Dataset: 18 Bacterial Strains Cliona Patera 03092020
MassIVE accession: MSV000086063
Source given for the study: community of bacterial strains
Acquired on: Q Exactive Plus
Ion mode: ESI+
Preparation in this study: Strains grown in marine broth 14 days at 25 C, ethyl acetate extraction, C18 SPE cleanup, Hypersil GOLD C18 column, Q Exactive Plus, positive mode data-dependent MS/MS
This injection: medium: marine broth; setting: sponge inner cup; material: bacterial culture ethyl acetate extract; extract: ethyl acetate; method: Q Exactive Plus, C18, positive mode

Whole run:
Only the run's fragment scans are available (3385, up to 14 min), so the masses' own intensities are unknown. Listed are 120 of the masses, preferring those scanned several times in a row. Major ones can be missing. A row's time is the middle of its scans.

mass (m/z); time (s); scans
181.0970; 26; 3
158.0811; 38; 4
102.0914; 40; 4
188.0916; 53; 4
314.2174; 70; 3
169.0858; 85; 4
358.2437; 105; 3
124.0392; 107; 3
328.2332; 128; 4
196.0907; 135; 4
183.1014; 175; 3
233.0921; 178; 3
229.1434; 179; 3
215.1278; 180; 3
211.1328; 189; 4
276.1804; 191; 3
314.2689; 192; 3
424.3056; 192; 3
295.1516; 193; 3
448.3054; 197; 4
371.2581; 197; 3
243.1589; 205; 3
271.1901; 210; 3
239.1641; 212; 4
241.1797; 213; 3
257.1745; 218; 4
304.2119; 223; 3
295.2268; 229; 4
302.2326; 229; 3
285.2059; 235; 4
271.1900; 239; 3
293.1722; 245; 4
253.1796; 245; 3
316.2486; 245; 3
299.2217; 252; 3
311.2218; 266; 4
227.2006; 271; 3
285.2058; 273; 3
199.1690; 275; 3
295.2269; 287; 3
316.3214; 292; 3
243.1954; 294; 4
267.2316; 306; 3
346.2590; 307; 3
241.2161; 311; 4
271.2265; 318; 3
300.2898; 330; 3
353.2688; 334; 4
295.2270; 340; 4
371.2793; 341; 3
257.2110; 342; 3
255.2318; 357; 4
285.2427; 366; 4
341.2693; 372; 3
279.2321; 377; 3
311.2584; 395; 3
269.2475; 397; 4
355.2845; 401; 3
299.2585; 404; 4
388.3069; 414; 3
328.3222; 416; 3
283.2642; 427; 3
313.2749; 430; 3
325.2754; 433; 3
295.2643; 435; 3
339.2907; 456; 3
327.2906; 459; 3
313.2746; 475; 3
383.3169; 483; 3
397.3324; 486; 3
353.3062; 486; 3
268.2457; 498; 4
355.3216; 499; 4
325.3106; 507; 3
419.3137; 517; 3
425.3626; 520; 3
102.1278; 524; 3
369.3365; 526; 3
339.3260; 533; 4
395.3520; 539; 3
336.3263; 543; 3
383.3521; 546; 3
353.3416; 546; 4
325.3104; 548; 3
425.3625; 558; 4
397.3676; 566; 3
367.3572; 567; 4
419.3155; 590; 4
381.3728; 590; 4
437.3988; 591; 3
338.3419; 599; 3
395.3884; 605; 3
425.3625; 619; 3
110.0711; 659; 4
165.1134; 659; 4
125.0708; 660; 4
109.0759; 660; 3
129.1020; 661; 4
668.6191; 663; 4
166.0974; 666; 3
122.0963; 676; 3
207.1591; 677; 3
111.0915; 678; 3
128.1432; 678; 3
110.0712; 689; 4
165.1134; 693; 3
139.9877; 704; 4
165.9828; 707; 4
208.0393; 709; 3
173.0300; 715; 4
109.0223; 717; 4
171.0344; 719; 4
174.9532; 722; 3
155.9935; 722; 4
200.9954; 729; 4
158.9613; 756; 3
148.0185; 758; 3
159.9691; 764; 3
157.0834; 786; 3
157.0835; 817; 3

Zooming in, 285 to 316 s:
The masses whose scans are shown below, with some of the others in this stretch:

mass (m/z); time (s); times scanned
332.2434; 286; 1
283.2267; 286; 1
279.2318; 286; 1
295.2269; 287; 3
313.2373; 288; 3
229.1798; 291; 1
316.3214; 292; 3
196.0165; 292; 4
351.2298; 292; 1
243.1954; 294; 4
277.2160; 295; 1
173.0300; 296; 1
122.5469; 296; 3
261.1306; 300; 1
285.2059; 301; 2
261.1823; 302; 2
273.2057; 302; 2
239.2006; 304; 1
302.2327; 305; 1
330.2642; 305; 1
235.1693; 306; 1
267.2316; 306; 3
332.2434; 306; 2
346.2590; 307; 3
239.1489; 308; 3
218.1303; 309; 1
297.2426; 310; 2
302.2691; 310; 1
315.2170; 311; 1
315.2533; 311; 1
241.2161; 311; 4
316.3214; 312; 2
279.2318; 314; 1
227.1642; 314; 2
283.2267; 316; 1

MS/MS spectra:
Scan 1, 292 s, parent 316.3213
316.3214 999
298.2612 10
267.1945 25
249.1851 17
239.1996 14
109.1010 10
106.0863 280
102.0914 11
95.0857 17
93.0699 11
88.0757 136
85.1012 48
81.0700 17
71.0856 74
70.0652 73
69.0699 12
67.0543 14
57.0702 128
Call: Composition C19H42NO2+; not identified further. Confidence 1.00.
Peak assignments: m/z 316.3214 C19H42NO2+ (precursor); m/z 95.0857 C7H11+; m/z 85.1012 C6H13+; m/z 81.0700 C6H9+; m/z 71.0856 C5H11+; m/z 69.0699 C5H9+; m/z 67.0543 C5H7+; m/z 57.0702 C4H9+

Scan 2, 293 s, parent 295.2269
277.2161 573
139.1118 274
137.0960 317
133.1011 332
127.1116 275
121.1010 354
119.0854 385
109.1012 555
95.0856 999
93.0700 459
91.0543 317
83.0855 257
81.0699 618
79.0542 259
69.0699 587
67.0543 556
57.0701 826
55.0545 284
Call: Composition C18H31O3+; not identified further. Confidence 1.00.
Peak assignments: m/z 277.2161 C18H29O2+ loss of H2O; m/z 139.1118 C9H15O+; m/z 137.0960 C9H13O+; m/z 133.1011 C10H13+; m/z 127.1116 C8H15O+; m/z 119.0854 C9H11+; m/z 109.1012 C8H13+; m/z 95.0856 C7H11+; m/z 93.0700 C7H9+; m/z 91.0543 C7H7+; m/z 83.0855 C6H11+; m/z 81.0699 C6H9+; m/z 79.0542 C6H7+; m/z 69.0699 C5H9+; m/z 67.0543 C5H7+; m/z 57.0701 C4H9+; m/z 55.0545 C4H7+

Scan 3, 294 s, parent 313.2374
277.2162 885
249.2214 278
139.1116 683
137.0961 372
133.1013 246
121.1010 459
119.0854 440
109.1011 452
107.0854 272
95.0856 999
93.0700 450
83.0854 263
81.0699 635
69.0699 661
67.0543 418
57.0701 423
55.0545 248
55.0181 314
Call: Level 3: related to FA 18:1;O2, with -H2 (-2.0157 Da). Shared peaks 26, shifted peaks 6. So [M+H]+ of C18H32O4. Suggests two fewer hydrogens (one more ring or double bond). The formula is firmer than the structure.
Peak assignments: m/z 277.2162 C18H29O2+ loss of 2 H2O; m/z 139.1116 C9H15O+; m/z 137.0961 C9H13O+; m/z 133.1013 C10H13+; m/z 119.0854 C9H11+; m/z 109.1011 C8H13+; m/z 107.0854 C8H11+; m/z 95.0856 C7H11+; m/z 93.0700 C7H9+; m/z 83.0854 C6H11+; m/z 81.0699 C6H9+; m/z 69.0699 C5H9+; m/z 67.0543 C5H7+; m/z 57.0701 C4H9+; m/z 55.0545 C4H7+

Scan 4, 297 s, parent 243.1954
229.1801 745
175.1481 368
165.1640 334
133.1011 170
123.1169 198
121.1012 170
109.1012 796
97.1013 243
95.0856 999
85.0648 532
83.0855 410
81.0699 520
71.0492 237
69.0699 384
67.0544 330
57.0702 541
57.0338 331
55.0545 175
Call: Likely formula C14H26O3 ([M+H]+, ion C14H27O3+). Confidence 0.98.
Peak assignments: m/z 229.1801 C13H25O3+ loss of CH2; m/z 175.1481 C13H19+; m/z 165.1640 C12H21+ loss of C2H6O3; m/z 133.1011 C10H13+; m/z 123.1169 C9H15+; m/z 109.1012 C8H13+; m/z 97.1013 C7H13+; m/z 95.0856 C7H11+; m/z 85.0648 C5H9O+; m/z 83.0855 C6H11+; m/z 81.0699 C6H9+; m/z 71.0492 C4H7O+; m/z 69.0699 C5H9+; m/z 67.0544 C5H7+; m/z 57.0702 C4H9+; m/z 57.0338 C3H5O+; m/z 55.0545 C4H7+
Candidates for C14H26O3 [M+H]+, with the chance of each: methyl 11-oxotridecanoate, CCC(=O)CCCCCCCCCC(=O)OC 0.14; none of these 0.86

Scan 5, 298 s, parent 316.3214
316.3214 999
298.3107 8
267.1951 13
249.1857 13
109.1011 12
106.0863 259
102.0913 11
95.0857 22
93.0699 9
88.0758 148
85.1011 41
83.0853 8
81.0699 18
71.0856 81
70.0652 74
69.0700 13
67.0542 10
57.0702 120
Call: Level 3: related to the [M+H]+ ion of 2,2'-(Tetradecylimino)diethanol, CCCCCCCCCCCCCCN(CCO)CCO, with +CH2 (+14.0157 Da). (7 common, 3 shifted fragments) That gives C19H41NO2 ([M+H]+). Suggests one more CH2 (methylated form or homolog). The formula is firmer than the structure.
Peak assignments: m/z 316.3214 C19H42NO2+ (precursor); m/z 298.3107 C19H40NO+ loss of H2O; m/z 106.0863 C4H12NO2+; m/z 102.0913 C5H12NO+; m/z 88.0758 C4H10NO+; m/z 85.1011 C6H13+; m/z 83.0853 C6H11+; m/z 71.0856 C5H11+; m/z 70.0652 C4H8N+; m/z 69.0700 C5H9+; m/z 57.0702 C4H9+

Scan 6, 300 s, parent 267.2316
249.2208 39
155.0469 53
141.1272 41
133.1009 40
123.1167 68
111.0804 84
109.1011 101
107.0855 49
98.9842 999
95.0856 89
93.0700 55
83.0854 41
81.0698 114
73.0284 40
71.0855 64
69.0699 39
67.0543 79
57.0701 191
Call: Likely formula C17H30O2 ([M+H]+, ion C17H31O2+). Some main peaks are unassigned, so the spectrum may be mixed.

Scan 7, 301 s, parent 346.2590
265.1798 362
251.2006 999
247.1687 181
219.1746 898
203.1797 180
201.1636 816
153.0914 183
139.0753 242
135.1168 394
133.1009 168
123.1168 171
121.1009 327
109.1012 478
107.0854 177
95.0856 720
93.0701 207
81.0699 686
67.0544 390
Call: Likely formula C18H32O5 ([M+NH4]+, ion C18H36NO5+). Confidence 0.97.
Peak assignments: m/z 265.1798 C16H25O3+; m/z 251.2006 C16H27O2+; m/z 247.1687 C16H23O2+; m/z 219.1746 C15H23O+; m/z 203.1797 C15H23+; m/z 201.1636 C15H21+; m/z 153.0914 C9H13O2+; m/z 139.0753 C8H11O2+; m/z 135.1168 C10H15+; m/z 133.1009 C10H13+; m/z 123.1168 C9H15+; m/z 109.1012 C8H13+; m/z 107.0854 C8H11+; m/z 95.0856 C7H11+; m/z 93.0701 C7H9+; m/z 81.0699 C6H9+; m/z 67.0544 C5H7+

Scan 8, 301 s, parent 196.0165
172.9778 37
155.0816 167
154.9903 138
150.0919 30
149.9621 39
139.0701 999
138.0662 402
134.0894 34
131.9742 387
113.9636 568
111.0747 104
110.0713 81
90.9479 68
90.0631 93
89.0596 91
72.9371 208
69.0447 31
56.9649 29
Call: Reads as inorganic or metal-containing ion. Confidence 0.80.

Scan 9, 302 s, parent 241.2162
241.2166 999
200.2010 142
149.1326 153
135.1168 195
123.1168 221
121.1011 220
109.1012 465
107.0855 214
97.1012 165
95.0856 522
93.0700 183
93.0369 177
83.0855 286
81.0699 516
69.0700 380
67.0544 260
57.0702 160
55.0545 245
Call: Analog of FA 16:1; mass difference -14.0157, -CH2. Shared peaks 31, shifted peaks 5. Formula C15H28O2, [M+H]+. Likely change: one CH2 fewer (demethylated form or lower homolog). The scaffold is a hypothesis.
Peak assignments: m/z 241.2166 C15H29O2+ (precursor); m/z 123.1168 C9H15+; m/z 109.1012 C8H13+; m/z 107.0855 C8H11+; m/z 97.1012 C7H13+; m/z 95.0856 C7H11+; m/z 93.0700 C7H9+; m/z 83.0855 C6H11+; m/z 81.0699 C6H9+; m/z 69.0700 C5H9+; m/z 67.0544 C5H7+; m/z 57.0702 C4H9+; m/z 55.0545 C4H7+

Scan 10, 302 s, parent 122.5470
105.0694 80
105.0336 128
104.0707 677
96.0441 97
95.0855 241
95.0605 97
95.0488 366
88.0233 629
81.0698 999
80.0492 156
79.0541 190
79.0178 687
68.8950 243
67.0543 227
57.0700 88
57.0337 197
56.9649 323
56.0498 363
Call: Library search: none. Formula: undetermined.

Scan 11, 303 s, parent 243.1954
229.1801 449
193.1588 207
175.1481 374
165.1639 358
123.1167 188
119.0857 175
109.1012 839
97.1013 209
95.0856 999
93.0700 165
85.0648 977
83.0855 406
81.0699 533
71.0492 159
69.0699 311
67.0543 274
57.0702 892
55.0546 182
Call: Likely formula C14H26O3 ([M+H]+, ion C14H27O3+). Confidence 0.97.
Peak assignments: m/z 229.1801 C13H25O3+ loss of CH2; m/z 193.1588 C13H21O+; m/z 175.1481 C13H19+; m/z 165.1639 C12H21+ loss of C2H6O3; m/z 123.1167 C9H15+; m/z 119.0857 C9H11+; m/z 109.1012 C8H13+; m/z 97.1013 C7H13+; m/z 95.0856 C7H11+; m/z 93.0700 C7H9+; m/z 85.0648 C5H9O+; m/z 83.0855 C6H11+; m/z 81.0699 C6H9+; m/z 71.0492 C4H7O+; m/z 69.0699 C5H9+; m/z 67.0543 C5H7+; m/z 57.0702 C4H9+; m/z 55.0546 C4H7+
Candidates for C14H26O3 [M+H]+, with the chance of each: methyl 11-oxotridecanoate, CCC(=O)CCCCCCCCCC(=O)OC 0.14; none of these 0.86

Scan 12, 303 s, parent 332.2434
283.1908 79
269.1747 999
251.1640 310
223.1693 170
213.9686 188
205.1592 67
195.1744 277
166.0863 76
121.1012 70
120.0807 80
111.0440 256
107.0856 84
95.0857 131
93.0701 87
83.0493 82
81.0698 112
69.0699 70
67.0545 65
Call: Likely formula C17H30O5 ([M+NH4]+, ion C17H34NO5+). Confidence 0.95.
Peak assignments: m/z 283.1908 C16H27O4+; m/z 269.1747 C15H25O4+; m/z 251.1640 C15H23O3+; m/z 223.1693 C14H23O2+; m/z 205.1592 C14H21O+; m/z 195.1744 C13H23O+; m/z 166.0863 C9H12NO2+; m/z 111.0440 C6H7O2+; m/z 107.0856 C8H11+; m/z 95.0857 C7H11+; m/z 93.0701 C7H9+; m/z 83.0493 C5H7O+; m/z 81.0698 C6H9+; m/z 69.0699 C5H9+; m/z 67.0545 C5H7+

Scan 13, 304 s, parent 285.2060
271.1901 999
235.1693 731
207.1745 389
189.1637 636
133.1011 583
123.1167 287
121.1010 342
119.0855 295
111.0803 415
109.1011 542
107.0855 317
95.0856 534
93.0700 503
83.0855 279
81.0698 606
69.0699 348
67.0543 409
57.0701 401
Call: Likely formula C16H28O4 ([M+H]+, ion C16H29O4+). Confidence 0.89.
Peak assignments: m/z 271.1901 C15H27O4+ loss of CH2; m/z 235.1693 C15H23O2+; m/z 207.1745 C14H23O+ loss of C2H6O3; m/z 189.1637 C14H21+; m/z 133.1011 C10H13+; m/z 123.1167 C9H15+; m/z 119.0855 C9H11+; m/z 111.0803 C7H11O+; m/z 109.1011 C8H13+; m/z 107.0855 C8H11+; m/z 95.0856 C7H11+; m/z 93.0700 C7H9+; m/z 83.0855 C6H11+; m/z 81.0698 C6H9+; m/z 69.0699 C5H9+; m/z 67.0543 C5H7+; m/z 57.0701 C4H9+

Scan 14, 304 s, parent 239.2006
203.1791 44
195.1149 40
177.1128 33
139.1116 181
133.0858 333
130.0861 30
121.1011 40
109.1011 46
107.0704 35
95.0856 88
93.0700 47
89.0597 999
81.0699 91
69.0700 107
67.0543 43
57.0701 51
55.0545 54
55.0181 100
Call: Likely formula C15H26O2 ([M+H]+, ion C15H27O2+). Confidence 0.92.
Peak assignments: m/z 203.1791 C15H23+ loss of 2 H2O; m/z 139.1116 C9H15O+; m/z 109.1011 C8H13+; m/z 95.0856 C7H11+; m/z 93.0700 C7H9+; m/z 81.0699 C6H9+; m/z 69.0700 C5H9+; m/z 67.0543 C5H7+; m/z 57.0701 C4H9+; m/z 55.0545 C4H7+; m/z 55.0181 C3H3O+

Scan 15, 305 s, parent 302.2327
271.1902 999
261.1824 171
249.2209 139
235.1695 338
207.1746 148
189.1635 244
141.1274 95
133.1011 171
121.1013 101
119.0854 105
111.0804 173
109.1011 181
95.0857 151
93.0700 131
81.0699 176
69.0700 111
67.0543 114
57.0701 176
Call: Appears at about the same time as scan 13, and the two masses fit one molecule, C16H28O4, as [M+H]+ there and [M+NH4]+ here. That would make the ion C16H32NO4+.
Peak assignments: m/z 271.1902 C15H27O4+ loss of CH5N; m/z 235.1695 C15H23O2+; m/z 207.1746 C14H23O+; m/z 189.1635 C14H21+; m/z 141.1274 C9H17O+; m/z 133.1011 C10H13+; m/z 119.0854 C9H11+; m/z 111.0804 C7H11O+; m/z 109.1011 C8H13+; m/z 95.0857 C7H11+; m/z 93.0700 C7H9+; m/z 81.0699 C6H9+; m/z 69.0700 C5H9+; m/z 67.0543 C5H7+; m/z 57.0701 C4H9+

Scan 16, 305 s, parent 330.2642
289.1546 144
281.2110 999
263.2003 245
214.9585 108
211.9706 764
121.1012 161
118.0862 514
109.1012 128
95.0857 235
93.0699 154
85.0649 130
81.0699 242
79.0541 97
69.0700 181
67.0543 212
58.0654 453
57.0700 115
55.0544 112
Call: Composition C18H36NO4+; not identified further. Confidence 1.00.
Peak assignments: m/z 281.2110 C17H29O3+; m/z 263.2003 C17H27O2+; m/z 109.1012 C8H13+; m/z 95.0857 C7H11+; m/z 93.0699 C7H9+; m/z 85.0649 C5H9O+; m/z 81.0699 C6H9+; m/z 79.0541 C6H7+; m/z 69.0700 C5H9+; m/z 67.0543 C5H7+; m/z 57.0700 C4H9+; m/z 55.0544 C4H7+

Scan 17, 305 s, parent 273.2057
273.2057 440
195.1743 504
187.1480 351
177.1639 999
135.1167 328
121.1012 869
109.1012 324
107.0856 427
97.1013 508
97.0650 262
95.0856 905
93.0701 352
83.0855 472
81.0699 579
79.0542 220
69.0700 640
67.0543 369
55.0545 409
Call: [M+H]+ of C15H28O4; a weak lead is 14-methoxy-14-oxotetradecanoic acid, COC(=O)CCCCCCCCCCCCC(=O)O or something close to it. Confidence 0.52. Likely class: Fatty Acyls.
Peak assignments: m/z 273.2057 C15H29O4+ (precursor); m/z 195.1743 C13H23O+ loss of C2H6O3; m/z 187.1480 C14H19+; m/z 177.1639 C13H21+; m/z 135.1167 C10H15+; m/z 109.1012 C8H13+; m/z 107.0856 C8H11+; m/z 97.1013 C7H13+; m/z 97.0650 C6H9O+; m/z 95.0856 C7H11+; m/z 93.0701 C7H9+; m/z 83.0855 C6H11+; m/z 81.0699 C6H9+; m/z 79.0542 C6H7+; m/z 69.0700 C5H9+; m/z 67.0543 C5H7+; m/z 55.0545 C4H7+
Candidates for C15H28O4 [M+H]+, with the chance of each: 14-methoxy-14-oxotetradecanoic acid, COC(=O)CCCCCCCCCCCCC(=O)O 0.40; Pentadecanedioic acid, O=C(O)CCCCCCCCCCCCCC(=O)O 0.06; none of these 0.54

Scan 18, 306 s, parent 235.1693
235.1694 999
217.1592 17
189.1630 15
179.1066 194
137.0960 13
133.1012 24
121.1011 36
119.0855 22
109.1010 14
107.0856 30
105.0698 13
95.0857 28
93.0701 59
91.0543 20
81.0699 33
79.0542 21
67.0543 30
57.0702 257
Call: Composition C15H23O2+; not identified further. Confidence 1.00.
Peak assignments: m/z 235.1694 C15H23O2+ (precursor); m/z 217.1592 C15H21O+ loss of H2O; m/z 189.1630 C14H21+ loss of CH2O2; m/z 179.1066 C11H15O2+ loss of C4H8; m/z 137.0960 C9H13O+ loss of C6H10O; m/z 133.1012 C10H13+; m/z 119.0855 C9H11+; m/z 109.1010 C8H13+; m/z 107.0856 C8H11+; m/z 105.0698 C8H9+; m/z 95.0857 C7H11+; m/z 93.0701 C7H9+; m/z 91.0543 C7H7+; m/z 81.0699 C6H9+; m/z 79.0542 C6H7+; m/z 67.0543 C5H7+; m/z 57.0702 C4H9+

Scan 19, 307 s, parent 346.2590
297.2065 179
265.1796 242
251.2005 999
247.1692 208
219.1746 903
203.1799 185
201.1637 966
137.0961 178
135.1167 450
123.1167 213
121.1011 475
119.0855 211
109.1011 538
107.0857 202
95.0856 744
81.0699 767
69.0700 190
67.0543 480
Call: Likely formula C18H32O5 ([M+NH4]+, ion C18H36NO5+). Confidence 0.97.
Peak assignments: m/z 297.2065 C17H29O4+; m/z 265.1796 C16H25O3+; m/z 251.2005 C16H27O2+; m/z 247.1692 C16H23O2+; m/z 219.1746 C15H23O+; m/z 203.1799 C15H23+; m/z 201.1637 C15H21+; m/z 137.0961 C9H13O+; m/z 135.1167 C10H15+; m/z 123.1167 C9H15+; m/z 119.0855 C9H11+; m/z 109.1011 C8H13+; m/z 107.0857 C8H11+; m/z 95.0856 C7H11+; m/z 81.0699 C6H9+; m/z 69.0700 C5H9+; m/z 67.0543 C5H7+

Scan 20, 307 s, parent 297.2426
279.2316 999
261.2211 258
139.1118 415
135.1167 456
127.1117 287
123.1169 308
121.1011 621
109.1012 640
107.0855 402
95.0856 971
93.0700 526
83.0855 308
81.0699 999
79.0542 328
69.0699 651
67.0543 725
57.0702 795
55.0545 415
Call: Composition C18H33O3+; not identified further. Confidence 1.00.
Peak assignments: m/z 279.2316 C18H31O2+ loss of H2O; m/z 261.2211 C18H29O+ loss of 2 H2O; m/z 139.1118 C9H15O+; m/z 135.1167 C10H15+; m/z 127.1117 C8H15O+; m/z 123.1169 C9H15+; m/z 109.1012 C8H13+; m/z 107.0855 C8H11+; m/z 95.0856 C7H11+; m/z 93.0700 C7H9+; m/z 83.0855 C6H11+; m/z 81.0699 C6H9+; m/z 79.0542 C6H7+; m/z 69.0699 C5H9+; m/z 67.0543 C5H7+; m/z 57.0702 C4H9+; m/z 55.0545 C4H7+

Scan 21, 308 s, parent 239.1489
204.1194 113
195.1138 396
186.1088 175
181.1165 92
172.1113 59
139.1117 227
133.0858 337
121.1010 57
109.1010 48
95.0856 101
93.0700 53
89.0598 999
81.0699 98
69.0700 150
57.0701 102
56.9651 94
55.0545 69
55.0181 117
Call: Likely formula C10H22O6 ([M+H]+, ion C10H23O6+). Confidence 0.78.
Peak assignments: m/z 139.1117 C9H15O+; m/z 133.0858 C6H13O3+; m/z 109.1010 C8H13+; m/z 95.0856 C7H11+; m/z 93.0700 C7H9+; m/z 89.0598 C4H9O2+; m/z 81.0699 C6H9+; m/z 69.0700 C5H9+; m/z 57.0701 C4H9+; m/z 55.0545 C4H7+; m/z 55.0181 C3H3O+
Candidates for C10H22O6 [M+H]+, with the chance of each: pentaethylene glycol, OCCOCCOCCOCCOCCO 0.34; OCCOCC(COCCO)COCCO 0.04; none of these 0.62

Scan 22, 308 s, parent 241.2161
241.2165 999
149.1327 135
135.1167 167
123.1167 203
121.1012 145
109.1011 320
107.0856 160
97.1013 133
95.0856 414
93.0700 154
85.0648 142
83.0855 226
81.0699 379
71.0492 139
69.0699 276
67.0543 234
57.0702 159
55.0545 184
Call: Composition C15H29O2+; not identified further. Confidence 0.99.
Peak assignments: m/z 241.2165 C15H29O2+ (precursor); m/z 123.1167 C9H15+; m/z 109.1011 C8H13+; m/z 107.0856 C8H11+; m/z 97.1013 C7H13+; m/z 95.0856 C7H11+; m/z 93.0700 C7H9+; m/z 85.0648 C5H9O+; m/z 83.0855 C6H11+; m/z 81.0699 C6H9+; m/z 71.0492 C4H7O+; m/z 69.0699 C5H9+; m/z 67.0543 C5H7+; m/z 57.0702 C4H9+; m/z 55.0545 C4H7+

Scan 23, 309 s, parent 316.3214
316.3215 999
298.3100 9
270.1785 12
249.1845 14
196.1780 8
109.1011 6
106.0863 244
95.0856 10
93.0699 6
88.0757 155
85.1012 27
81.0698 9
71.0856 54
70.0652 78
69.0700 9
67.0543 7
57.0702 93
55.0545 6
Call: Composition C19H42NO2+; not identified further. Confidence 1.00.
Peak assignments: m/z 316.3215 C19H42NO2+ (precursor); m/z 95.0856 C7H11+; m/z 85.1012 C6H13+; m/z 71.0856 C5H11+; m/z 57.0702 C4H9+

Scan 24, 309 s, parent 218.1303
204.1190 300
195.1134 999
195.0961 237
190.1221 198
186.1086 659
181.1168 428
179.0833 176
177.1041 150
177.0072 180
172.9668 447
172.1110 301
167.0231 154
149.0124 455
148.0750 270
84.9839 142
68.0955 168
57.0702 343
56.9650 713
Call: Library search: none. Formula: undetermined. Low-mass fragments fit 57.0702 C4H9+.

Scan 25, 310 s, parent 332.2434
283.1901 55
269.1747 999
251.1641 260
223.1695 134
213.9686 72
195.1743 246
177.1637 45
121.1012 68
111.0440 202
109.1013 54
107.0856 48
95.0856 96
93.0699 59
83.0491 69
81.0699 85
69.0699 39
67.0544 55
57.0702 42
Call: Likely formula C17H30O5 ([M+NH4]+, ion C17H34NO5+). Confidence 0.96.
Peak assignments: m/z 283.1901 C16H27O4+; m/z 269.1747 C15H25O4+; m/z 251.1641 C15H23O3+; m/z 223.1695 C14H23O2+; m/z 195.1743 C13H23O+; m/z 177.1637 C13H21+; m/z 111.0440 C6H7O2+; m/z 109.1013 C8H13+; m/z 107.0856 C8H11+; m/z 95.0856 C7H11+; m/z 93.0699 C7H9+; m/z 83.0491 C5H7O+; m/z 81.0699 C6H9+; m/z 67.0544 C5H7+; m/z 57.0702 C4H9+

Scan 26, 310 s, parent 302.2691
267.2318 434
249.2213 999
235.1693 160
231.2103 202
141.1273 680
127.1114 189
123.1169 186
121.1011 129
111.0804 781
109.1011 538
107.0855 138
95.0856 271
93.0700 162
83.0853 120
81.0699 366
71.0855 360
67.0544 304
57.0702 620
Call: Likely formula C17H32O3 ([M+NH4]+, ion C17H36NO3+). Confidence 0.98.
Peak assignments: m/z 267.2318 C17H31O2+ loss of H2O + NH3; m/z 249.2213 C17H29O+ loss of 2 H2O + NH3; m/z 231.2103 C17H27+; m/z 141.1273 C9H17O+; m/z 127.1114 C8H15O+; m/z 123.1169 C9H15+; m/z 111.0804 C7H11O+; m/z 109.1011 C8H13+; m/z 107.0855 C8H11+; m/z 95.0856 C7H11+; m/z 93.0700 C7H9+; m/z 83.0853 C6H11+; m/z 81.0699 C6H9+; m/z 71.0855 C5H11+; m/z 67.0544 C5H7+; m/z 57.0702 C4H9+

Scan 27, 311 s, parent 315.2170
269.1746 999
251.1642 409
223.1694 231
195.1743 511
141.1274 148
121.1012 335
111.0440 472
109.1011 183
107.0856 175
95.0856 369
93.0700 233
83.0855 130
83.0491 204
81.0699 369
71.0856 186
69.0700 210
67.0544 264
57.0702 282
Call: Elutes with scan 12, and the two masses fit one molecule, C17H30O5, as [M+NH4]+ there and [M+H]+ here. The ion is then C17H31O5+.
Peak assignments: m/z 269.1746 C15H25O4+ loss of C2H6O; m/z 251.1642 C15H23O3+; m/z 223.1694 C14H23O2+ loss of C3H8O3; m/z 195.1743 C13H23O+; m/z 141.1274 C9H17O+; m/z 111.0440 C6H7O2+; m/z 109.1011 C8H13+; m/z 107.0856 C8H11+; m/z 95.0856 C7H11+; m/z 93.0700 C7H9+; m/z 83.0855 C6H11+; m/z 83.0491 C5H7O+; m/z 81.0699 C6H9+; m/z 71.0856 C5H11+; m/z 69.0700 C5H9+; m/z 67.0544 C5H7+; m/z 57.0702 C4H9+

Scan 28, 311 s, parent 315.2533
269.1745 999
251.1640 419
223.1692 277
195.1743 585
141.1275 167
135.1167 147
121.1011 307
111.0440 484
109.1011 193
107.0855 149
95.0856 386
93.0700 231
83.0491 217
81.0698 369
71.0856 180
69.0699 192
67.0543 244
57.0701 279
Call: Likely formula C18H34O4 ([M+H]+, ion C18H35O4+). Confidence 0.88.
Peak assignments: m/z 195.1743 C13H23O+; m/z 141.1275 C9H17O+; m/z 135.1167 C10H15+; m/z 111.0440 C6H7O2+; m/z 109.1011 C8H13+; m/z 107.0855 C8H11+; m/z 95.0856 C7H11+; m/z 93.0700 C7H9+; m/z 83.0491 C5H7O+; m/z 81.0698 C6H9+; m/z 71.0856 C5H11+; m/z 69.0699 C5H9+; m/z 67.0543 C5H7+; m/z 57.0701 C4H9+

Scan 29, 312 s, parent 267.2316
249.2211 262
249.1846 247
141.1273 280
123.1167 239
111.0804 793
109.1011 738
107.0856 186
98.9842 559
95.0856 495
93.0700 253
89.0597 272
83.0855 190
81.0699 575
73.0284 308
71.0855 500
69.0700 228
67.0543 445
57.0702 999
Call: Appears at about the same time as scan 26, and the two masses fit one molecule, C17H32O3, as [M+NH4]+ there and [M+H-H2O]+ here. So this ion is probably C17H31O2+.
Peak assignments: m/z 249.2211 C17H29O+ loss of H2O; m/z 141.1273 C9H17O+; m/z 123.1167 C9H15+; m/z 111.0804 C7H11O+; m/z 109.1011 C8H13+; m/z 107.0856 C8H11+; m/z 95.0856 C7H11+; m/z 93.0700 C7H9+; m/z 83.0855 C6H11+; m/z 81.0699 C6H9+; m/z 73.0284 C3H5O2+; m/z 71.0855 C5H11+; m/z 69.0700 C5H9+; m/z 67.0543 C5H7+; m/z 57.0702 C4H9+

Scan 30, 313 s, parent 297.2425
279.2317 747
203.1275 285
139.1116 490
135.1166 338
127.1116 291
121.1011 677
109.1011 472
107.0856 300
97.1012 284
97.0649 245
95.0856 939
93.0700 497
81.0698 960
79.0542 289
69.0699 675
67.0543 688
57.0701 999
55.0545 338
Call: Composition C18H33O3+; not identified further. Confidence 1.00.
Peak assignments: m/z 279.2317 C18H31O2+ loss of H2O; m/z 139.1116 C9H15O+; m/z 135.1166 C10H15+; m/z 127.1116 C8H15O+; m/z 109.1011 C8H13+; m/z 107.0856 C8H11+; m/z 97.1012 C7H13+; m/z 97.0649 C6H9O+; m/z 95.0856 C7H11+; m/z 93.0700 C7H9+; m/z 81.0698 C6H9+; m/z 79.0542 C6H7+; m/z 69.0699 C5H9+; m/z 67.0543 C5H7+; m/z 57.0701 C4H9+; m/z 55.0545 C4H7+

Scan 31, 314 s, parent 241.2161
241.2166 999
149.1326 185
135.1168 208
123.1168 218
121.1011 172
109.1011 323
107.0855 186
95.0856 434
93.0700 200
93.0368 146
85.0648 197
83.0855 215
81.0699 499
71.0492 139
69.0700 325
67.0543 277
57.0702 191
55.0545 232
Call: Composition C15H29O2+; not identified further. Confidence 0.99.
Peak assignments: m/z 241.2166 C15H29O2+ (precursor); m/z 123.1168 C9H15+; m/z 109.1011 C8H13+; m/z 107.0855 C8H11+; m/z 95.0856 C7H11+; m/z 93.0700 C7H9+; m/z 85.0648 C5H9O+; m/z 83.0855 C6H11+; m/z 81.0699 C6H9+; m/z 71.0492 C4H7O+; m/z 69.0700 C5H9+; m/z 67.0543 C5H7+; m/z 57.0702 C4H9+; m/z 55.0545 C4H7+

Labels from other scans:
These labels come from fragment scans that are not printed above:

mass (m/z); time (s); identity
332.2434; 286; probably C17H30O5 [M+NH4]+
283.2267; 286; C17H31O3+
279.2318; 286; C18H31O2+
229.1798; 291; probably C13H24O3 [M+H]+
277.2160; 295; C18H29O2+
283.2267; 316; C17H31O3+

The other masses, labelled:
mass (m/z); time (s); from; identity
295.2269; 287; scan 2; C18H31O3+
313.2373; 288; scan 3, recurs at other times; probably C18H32O4 [M+H]+ (perhaps background, or a peak's tail)
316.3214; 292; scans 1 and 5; probably C19H41NO2 [M+H]+
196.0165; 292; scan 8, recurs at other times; probably an inorganic or metal-containing ion (perhaps background, or a peak's tail)
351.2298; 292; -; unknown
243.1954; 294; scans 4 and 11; probably C14H26O3 [M+H]+
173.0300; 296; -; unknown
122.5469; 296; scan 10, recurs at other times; unknown (perhaps background, or a peak's tail)
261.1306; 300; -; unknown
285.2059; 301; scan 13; probably C16H28O4 [M+H]+
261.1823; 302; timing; probably [M+Na]+ of the molecule that gives 239.2006 (C15H26O2)
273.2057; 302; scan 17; tentatively 14-methoxy-14-oxotetradecanoic acid or an isomer, C15H28O4 [M+H]+
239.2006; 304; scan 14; probably C15H26O2 [M+H]+
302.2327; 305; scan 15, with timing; probably [M+NH4]+ of the molecule that gives 285.2059 (C16H28O4)
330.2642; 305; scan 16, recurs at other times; C18H36NO4+ (perhaps background, or a peak's tail)
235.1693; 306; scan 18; C15H23O2+
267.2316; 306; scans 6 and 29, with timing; probably [M+H-H2O]+ of the molecule that gives 302.2691 (C17H32O3)
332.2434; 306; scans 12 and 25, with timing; probably [M+NH4]+ of the molecule that gives 315.2170 (C17H30O5)
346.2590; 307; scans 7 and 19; probably C18H32O5 [M+NH4]+
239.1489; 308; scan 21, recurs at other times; probably C10H22O6 [M+H]+ (perhaps background, or a peak's tail)
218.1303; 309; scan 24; unknown
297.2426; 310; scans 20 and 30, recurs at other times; C18H33O3+ (perhaps background, or a peak's tail)
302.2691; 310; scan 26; probably C17H32O3 [M+NH4]+
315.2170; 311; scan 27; probably C17H30O5 [M+H]+
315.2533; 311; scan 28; probably C18H34O4 [M+H]+
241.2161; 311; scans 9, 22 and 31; probably C15H28O2 [M+H]+
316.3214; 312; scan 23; C19H42NO2+
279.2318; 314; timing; probably [M+H-2H2O]+ of the molecule that gives 315.2533 (C18H34O4)
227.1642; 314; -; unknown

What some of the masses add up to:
- At 301 s, 2 masses probably come from one molecule, C16H28O4: 285.2059 [M+H]+ and 302.2327 [M+NH4]+.
- At 304 s, 2 masses probably come from one molecule, C15H26O2: 239.2006 [M+H]+ and 261.1823 [M+Na]+.
- At 310 s, 2 masses probably come from one molecule, C17H32O3: 302.2691 [M+NH4]+ and 267.2316 [M+H-H2O]+.
- At 311 s, 2 masses probably come from one molecule, C17H30O5: 315.2170 [M+H]+ and 332.2434 [M+NH4]+.
- At 311 s, 2 masses probably come from one molecule, C18H34O4: 315.2533 [M+H]+ and 279.2318 [M+H-2H2O]+.